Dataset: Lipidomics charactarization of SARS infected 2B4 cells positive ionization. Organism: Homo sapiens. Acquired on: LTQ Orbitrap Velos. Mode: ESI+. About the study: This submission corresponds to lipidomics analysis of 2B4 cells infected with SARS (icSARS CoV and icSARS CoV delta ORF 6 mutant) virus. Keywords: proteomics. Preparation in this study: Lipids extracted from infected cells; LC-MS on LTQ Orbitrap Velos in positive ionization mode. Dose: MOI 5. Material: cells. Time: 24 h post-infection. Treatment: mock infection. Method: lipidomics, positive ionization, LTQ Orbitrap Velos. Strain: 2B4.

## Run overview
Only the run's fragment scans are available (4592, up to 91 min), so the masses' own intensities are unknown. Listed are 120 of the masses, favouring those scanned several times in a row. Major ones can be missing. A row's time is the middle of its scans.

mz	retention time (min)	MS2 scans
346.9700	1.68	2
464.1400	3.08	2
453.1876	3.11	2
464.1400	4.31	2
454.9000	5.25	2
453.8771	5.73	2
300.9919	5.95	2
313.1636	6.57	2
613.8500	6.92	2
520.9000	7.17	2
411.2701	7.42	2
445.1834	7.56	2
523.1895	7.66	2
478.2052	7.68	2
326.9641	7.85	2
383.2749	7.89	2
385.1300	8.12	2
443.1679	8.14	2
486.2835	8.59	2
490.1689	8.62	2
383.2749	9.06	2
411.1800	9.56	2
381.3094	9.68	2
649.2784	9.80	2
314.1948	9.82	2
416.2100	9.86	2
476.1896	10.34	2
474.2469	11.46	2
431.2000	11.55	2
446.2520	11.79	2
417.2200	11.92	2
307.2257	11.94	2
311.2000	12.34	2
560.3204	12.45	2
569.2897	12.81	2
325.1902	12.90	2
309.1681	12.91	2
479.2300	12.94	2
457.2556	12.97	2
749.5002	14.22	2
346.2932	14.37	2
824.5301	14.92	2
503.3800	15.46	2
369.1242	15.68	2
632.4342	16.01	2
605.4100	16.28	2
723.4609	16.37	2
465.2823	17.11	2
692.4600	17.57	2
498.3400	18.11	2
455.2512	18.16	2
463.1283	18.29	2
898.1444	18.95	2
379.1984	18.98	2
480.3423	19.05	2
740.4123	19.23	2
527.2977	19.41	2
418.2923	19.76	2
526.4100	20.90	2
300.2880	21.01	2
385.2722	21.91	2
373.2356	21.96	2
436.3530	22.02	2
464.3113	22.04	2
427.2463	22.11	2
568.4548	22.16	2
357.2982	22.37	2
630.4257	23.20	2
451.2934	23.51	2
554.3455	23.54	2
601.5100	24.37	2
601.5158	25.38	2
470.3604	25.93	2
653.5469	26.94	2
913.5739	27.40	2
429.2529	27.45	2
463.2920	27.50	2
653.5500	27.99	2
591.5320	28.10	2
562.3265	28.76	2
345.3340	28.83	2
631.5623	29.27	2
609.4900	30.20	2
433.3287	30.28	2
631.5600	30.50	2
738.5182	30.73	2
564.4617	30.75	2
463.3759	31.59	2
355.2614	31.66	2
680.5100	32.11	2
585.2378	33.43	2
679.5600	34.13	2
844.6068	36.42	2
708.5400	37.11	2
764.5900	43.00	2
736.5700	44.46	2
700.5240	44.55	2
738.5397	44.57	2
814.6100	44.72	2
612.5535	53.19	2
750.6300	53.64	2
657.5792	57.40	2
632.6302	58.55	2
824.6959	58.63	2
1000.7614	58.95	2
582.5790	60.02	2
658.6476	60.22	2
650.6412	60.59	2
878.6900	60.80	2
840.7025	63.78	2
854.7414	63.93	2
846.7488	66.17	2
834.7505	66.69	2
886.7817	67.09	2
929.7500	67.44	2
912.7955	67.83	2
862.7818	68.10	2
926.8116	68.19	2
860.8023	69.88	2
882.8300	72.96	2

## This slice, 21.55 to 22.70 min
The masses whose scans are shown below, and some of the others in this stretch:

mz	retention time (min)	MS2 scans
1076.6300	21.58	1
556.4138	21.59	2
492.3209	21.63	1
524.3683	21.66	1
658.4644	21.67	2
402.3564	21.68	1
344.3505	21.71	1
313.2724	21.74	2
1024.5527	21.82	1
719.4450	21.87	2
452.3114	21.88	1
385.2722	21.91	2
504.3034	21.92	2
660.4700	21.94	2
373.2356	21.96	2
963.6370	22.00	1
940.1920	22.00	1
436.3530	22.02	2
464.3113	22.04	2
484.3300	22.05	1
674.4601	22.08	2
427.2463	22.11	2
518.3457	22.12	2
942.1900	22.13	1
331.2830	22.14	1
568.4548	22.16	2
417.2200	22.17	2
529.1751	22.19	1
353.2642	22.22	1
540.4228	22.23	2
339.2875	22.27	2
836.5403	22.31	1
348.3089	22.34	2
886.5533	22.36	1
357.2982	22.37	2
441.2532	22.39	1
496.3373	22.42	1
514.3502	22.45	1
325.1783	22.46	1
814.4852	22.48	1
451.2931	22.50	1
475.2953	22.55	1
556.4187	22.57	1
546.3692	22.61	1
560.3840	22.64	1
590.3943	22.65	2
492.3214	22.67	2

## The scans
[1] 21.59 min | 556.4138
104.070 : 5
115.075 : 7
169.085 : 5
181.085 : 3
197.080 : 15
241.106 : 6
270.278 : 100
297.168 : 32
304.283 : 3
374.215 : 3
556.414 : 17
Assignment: Low-mass fragments fit 115.075 C6H11O2+, 104.070 C4H10NO2+.

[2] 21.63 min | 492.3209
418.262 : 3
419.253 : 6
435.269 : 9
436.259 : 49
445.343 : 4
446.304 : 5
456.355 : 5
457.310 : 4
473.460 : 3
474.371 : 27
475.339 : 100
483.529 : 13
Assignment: Tentative composition C28H47NO4P+. Another ion of the same compound would help confirm this. Some main peaks are unassigned, so the spectrum may be mixed.

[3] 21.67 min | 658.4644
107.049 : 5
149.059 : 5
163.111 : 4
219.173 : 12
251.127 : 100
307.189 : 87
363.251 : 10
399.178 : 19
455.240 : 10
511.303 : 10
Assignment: C39H64NO7+; most likely C39H60O7 as [M+NH4]+. No structure assigned.
Peak assignments:
363.251 C22H35O4+
307.189 C18H27O4+
251.127 C14H19O4+
219.173 C15H23O+
163.111 C11H15O+
149.059 C9H9O2+
107.049 C7H7O+
Structure candidates for C39H60O7 [M+NH4]+, most likely first:
CC(CO)(COC(=O)CCc1cc(C(C)(C)C)c(O)c(C(C)(C)C)c1)COC(=O)CCc1cc(C(C)(C)C)c(O)c(C(C)(C)C)c1 (in silico) (0.16)
other (0.84)

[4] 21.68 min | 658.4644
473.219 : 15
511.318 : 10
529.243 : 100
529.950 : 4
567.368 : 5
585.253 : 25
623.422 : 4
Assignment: Composition C39H64NO7+; not identified further. This scan alone may not settle the call. Some main peaks are unassigned, so the spectrum may be mixed.

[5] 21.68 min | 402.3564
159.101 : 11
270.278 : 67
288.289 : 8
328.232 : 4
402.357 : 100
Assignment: Tentative composition C23H48NO4+.
Peak assignments:
402.357 C23H48NO4+ (precursor)
288.289 C17H38NO2+
270.278 C17H36NO+
159.101 C8H15O3+

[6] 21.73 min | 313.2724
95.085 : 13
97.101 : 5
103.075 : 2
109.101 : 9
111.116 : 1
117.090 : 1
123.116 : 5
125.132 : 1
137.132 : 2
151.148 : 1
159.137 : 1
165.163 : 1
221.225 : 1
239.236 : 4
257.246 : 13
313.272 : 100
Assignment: Composition C19H37O3+; not identified further. Likely class: Glycerolipids.
Peak assignments:
313.272 C19H37O3+ (precursor)
257.246 C16H33O2+ (C3H4O lost)
239.236 C16H31O+ (C3H6O2 lost)
221.225 C16H29+ (C3H8O3 lost)
165.163 C12H21+
151.148 C11H19+
137.132 C10H17+
125.132 C9H17+
123.116 C9H15+
117.090 C6H13O2+
111.116 C8H15+
109.101 C8H13+
103.075 C5H11O2+
97.101 C7H13+
95.085 C7H11+

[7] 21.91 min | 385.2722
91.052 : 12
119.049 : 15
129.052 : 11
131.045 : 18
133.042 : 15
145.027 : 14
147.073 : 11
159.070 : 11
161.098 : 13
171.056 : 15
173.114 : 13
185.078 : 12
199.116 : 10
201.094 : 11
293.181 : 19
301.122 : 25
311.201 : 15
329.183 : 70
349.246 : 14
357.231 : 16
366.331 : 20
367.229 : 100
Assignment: Composition C25H37O3+; not identified further. This scan alone may not settle the call. Some main peaks are unassigned, so the spectrum may be mixed.

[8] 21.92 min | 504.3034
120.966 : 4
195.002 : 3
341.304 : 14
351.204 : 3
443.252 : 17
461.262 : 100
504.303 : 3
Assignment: [M+Na]+ of LPE 18:0, C23H48NO7P; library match, given at the level the spectrum supports. The spectrum gives chain length, not branching or attachment site.
Peak assignments:
504.303 C23H48NNaO7P+ (precursor)
461.262 C21H43NaO7P+ (C2H5N lost)
443.252 C21H41NaO6P+ (C2H7NO lost)
341.304 C21H41O3+
195.002 C3H9NaO6P+

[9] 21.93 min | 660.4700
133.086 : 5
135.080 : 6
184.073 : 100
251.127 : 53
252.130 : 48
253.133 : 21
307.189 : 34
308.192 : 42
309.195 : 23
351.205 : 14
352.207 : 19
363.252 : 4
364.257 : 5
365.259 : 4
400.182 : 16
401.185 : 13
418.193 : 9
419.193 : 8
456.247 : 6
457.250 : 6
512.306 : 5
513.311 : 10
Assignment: Low-mass fragments fit 135.080 C9H11O+, 133.086 C6H13O3+.

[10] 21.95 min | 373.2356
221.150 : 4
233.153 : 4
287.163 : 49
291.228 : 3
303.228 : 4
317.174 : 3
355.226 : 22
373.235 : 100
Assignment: C23H33O4+; most likely C23H32O4 as [M+H]+. No structure assigned.
Peak assignments:
373.235 C23H33O4+ (precursor)
355.226 C23H31O3+ (H2O lost)
317.174 C19H25O4+ (C4H8 lost)
287.163 C18H23O3+ (C5H10O lost)
233.153 C15H21O2+

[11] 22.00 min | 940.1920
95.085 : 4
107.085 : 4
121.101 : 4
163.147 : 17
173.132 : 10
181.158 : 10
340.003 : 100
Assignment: Low-mass fragments fit 173.132 C13H17+, 163.147 C12H19+.

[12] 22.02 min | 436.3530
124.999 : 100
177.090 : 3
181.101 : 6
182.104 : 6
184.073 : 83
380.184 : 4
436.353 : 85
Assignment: C23H51NO4P+; most likely C23H50NO4P as [M+H]+. No structure assigned.
Peak assignments:
436.353 C23H51NO4P+ (precursor)
184.073 C5H15NO4P+
124.999 C2H6O4P+
Structure candidates, most likely first:
2-[hydroxy(octadecoxy)phosphoryl]oxyethyl-trimethylazanium, CCCCCCCCCCCCCCCCCCOP(=O)([O-])OCC[N+](C)(C)C as [M+H]+ (0.48)
CCCCCCCCCCCCCCCCC(C)OP(=O)(O)OCC[N+](C)(C)C as [M+H]+ (0.05)
other (0.47)

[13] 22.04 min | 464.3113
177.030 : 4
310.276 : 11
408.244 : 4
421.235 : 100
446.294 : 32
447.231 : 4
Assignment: Composition C23H47NO6P+; not identified further. This scan alone may not settle the call. Some main peaks are unassigned, so the spectrum may be mixed.

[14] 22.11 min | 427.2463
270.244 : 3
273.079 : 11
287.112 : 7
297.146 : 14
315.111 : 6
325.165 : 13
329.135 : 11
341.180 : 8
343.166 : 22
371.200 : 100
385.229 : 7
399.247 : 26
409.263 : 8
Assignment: Composition C26H35O5+; not identified further. This scan alone may not settle the call.

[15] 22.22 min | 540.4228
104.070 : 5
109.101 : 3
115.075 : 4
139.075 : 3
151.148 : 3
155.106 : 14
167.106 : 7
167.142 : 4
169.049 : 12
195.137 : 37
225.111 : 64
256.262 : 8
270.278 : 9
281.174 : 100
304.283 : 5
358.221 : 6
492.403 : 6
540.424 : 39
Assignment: Tentative composition C31H58NO6+.
Peak assignments:
540.424 C31H58NO6+ (precursor)
492.403 C30H54NO4+ (CH4O2 lost)
358.221 C18H32NO6+
304.283 C17H38NO3+
281.174 C16H25O4+
270.278 C17H36NO+
256.262 C16H34NO+
225.111 C12H17O4+
195.137 C12H19O2+
169.049 C8H9O4+
167.106 C10H15O2+
155.106 C9H15O2+
104.070 C4H10NO2+

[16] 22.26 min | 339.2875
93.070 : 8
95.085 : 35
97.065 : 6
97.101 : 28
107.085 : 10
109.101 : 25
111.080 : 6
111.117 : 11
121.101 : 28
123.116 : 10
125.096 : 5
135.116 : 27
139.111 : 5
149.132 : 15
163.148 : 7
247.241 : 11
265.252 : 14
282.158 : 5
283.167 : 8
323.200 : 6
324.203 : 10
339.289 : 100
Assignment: Composition C21H39O3+; not identified further.
Peak assignments:
339.289 C21H39O3+ (precursor)
265.252 C18H33O+ (C3H6O2 lost)
247.241 C18H31+ (C3H8O3 lost)
163.148 C12H19+
149.132 C11H17+
139.111 C9H15O+
135.116 C10H15+
125.096 C8H13O+
123.116 C9H15+
121.101 C9H13+
111.117 C8H15+
111.080 C7H11O+
109.101 C8H13+
107.085 C8H11+
97.101 C7H13+
97.065 C6H9O+
95.085 C7H11+
93.070 C7H9+

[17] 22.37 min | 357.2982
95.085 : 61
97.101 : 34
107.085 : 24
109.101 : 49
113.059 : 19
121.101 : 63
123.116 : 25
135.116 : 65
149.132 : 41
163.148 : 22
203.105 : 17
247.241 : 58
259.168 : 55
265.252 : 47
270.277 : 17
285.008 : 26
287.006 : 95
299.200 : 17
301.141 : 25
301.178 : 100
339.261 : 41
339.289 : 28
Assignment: Composition C21H41O4+; not identified further.
Peak assignments:
339.289 C21H39O3+ (H2O lost)
265.252 C18H33O+ (C3H8O3 lost)
247.241 C18H31+
163.148 C12H19+
149.132 C11H17+
135.116 C10H15+
123.116 C9H15+
121.101 C9H13+
113.059 C6H9O2+
109.101 C8H13+
107.085 C8H11+
97.101 C7H13+
95.085 C7H11+

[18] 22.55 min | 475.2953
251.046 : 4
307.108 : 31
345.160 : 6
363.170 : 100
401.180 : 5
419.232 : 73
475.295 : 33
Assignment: C28H44O4P+; most likely C28H43O4P as [M+H]+. No structure assigned. Likely class: Organic phosphoric acids and derivatives.
Peak assignments:
475.295 C28H44O4P+ (precursor)
419.232 C24H36O4P+ (C4H8 lost)
363.170 C20H28O4P+
345.160 C20H26O3P+
307.108 C16H20O4P+
Structure candidates for C28H43O4P [M+H]+, most likely first:
bis(2,4-ditert-butylphenyl) hydrogen phosphate, CC(C)(C)c1ccc(OP(=O)(O)Oc2ccc(C(C)(C)C)cc2C(C)(C)C)c(C(C)(C)C)c1 (0.35)
other (0.65)

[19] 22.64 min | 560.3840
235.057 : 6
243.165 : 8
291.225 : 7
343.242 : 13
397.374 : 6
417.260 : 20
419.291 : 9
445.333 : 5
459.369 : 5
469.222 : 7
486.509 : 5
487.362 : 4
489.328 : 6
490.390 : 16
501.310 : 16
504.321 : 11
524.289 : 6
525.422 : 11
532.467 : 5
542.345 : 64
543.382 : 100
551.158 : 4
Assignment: Neutral losses: C4H8 to 504.321, C3H9N to 501.310.

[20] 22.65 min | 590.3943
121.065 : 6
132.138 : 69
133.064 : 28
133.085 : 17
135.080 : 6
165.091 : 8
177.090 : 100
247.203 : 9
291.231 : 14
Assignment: Low-mass fragments fit 165.091 C10H13O2+, 133.085 C6H13O3+, 132.138 C7H18NO+, 121.065 C8H9O+.

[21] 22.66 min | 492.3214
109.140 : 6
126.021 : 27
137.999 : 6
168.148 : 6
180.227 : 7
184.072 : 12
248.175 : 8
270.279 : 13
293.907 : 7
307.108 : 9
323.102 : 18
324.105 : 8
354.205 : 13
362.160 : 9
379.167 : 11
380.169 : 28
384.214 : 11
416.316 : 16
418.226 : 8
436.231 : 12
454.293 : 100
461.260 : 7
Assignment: Tentative composition C28H47NO4P+. Another ion of the same compound would help confirm this. Some main peaks are unassigned, so the spectrum may be mixed.

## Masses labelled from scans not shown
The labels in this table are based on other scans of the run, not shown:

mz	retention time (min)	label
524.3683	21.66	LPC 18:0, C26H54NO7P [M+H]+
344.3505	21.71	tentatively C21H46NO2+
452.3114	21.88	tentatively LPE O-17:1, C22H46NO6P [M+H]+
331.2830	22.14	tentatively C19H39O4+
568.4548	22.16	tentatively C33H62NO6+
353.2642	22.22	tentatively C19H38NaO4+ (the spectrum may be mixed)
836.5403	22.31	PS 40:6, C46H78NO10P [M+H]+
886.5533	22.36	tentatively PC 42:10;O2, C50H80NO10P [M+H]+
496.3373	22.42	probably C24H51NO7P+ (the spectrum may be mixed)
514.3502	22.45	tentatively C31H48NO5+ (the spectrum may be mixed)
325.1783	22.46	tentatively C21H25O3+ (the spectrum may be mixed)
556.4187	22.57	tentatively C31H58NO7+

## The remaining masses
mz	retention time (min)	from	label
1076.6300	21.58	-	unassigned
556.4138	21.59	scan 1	unassigned
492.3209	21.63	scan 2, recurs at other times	tentatively C28H47NO4P+ (the spectrum may be mixed) (perhaps background, or a peak's tail)
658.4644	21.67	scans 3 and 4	probably C39H60O7 [M+NH4]+
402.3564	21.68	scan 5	tentatively C23H48NO4+
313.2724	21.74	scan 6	C19H37O3+
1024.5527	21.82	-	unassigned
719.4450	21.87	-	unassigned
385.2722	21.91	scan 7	probably C25H37O3+ (the spectrum may be mixed)
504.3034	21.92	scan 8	putatively LPE 18:0, C23H48NO7P [M+Na]+
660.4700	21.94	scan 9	unassigned
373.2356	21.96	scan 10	probably C23H32O4 [M+H]+
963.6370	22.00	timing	probably [2M+H]+ of the molecule that gives 504.3034 (putatively LPE 18:0)
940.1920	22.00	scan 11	unassigned
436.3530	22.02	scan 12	probably C23H50NO4P [M+H]+
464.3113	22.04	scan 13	probably C23H47NO6P+ (the spectrum may be mixed)
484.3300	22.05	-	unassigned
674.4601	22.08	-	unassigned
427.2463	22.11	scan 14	probably C26H35O5+
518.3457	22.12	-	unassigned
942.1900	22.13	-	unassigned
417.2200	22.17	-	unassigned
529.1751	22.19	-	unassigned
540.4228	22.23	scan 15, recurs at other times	tentatively C31H58NO6+ (perhaps background, or a peak's tail)
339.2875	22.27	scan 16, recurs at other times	C21H39O3+ (perhaps background, or a peak's tail)
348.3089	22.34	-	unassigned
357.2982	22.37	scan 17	C21H41O4+
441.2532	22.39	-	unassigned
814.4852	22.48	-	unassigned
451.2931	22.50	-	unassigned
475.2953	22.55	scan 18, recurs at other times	probably C28H43O4P [M+H]+ (perhaps background, or a peak's tail)
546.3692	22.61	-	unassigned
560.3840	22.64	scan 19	unassigned
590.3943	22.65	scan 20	unassigned
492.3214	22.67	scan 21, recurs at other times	tentatively C28H47NO4P+ (the spectrum may be mixed) (perhaps background, or a peak's tail)

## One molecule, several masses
- At 21.92 min, 2 masses probably come from one molecule, putatively LPE 18:0 (C23H48NO7P): 504.3034 [M+Na]+ and 963.6370 [2M+H]+.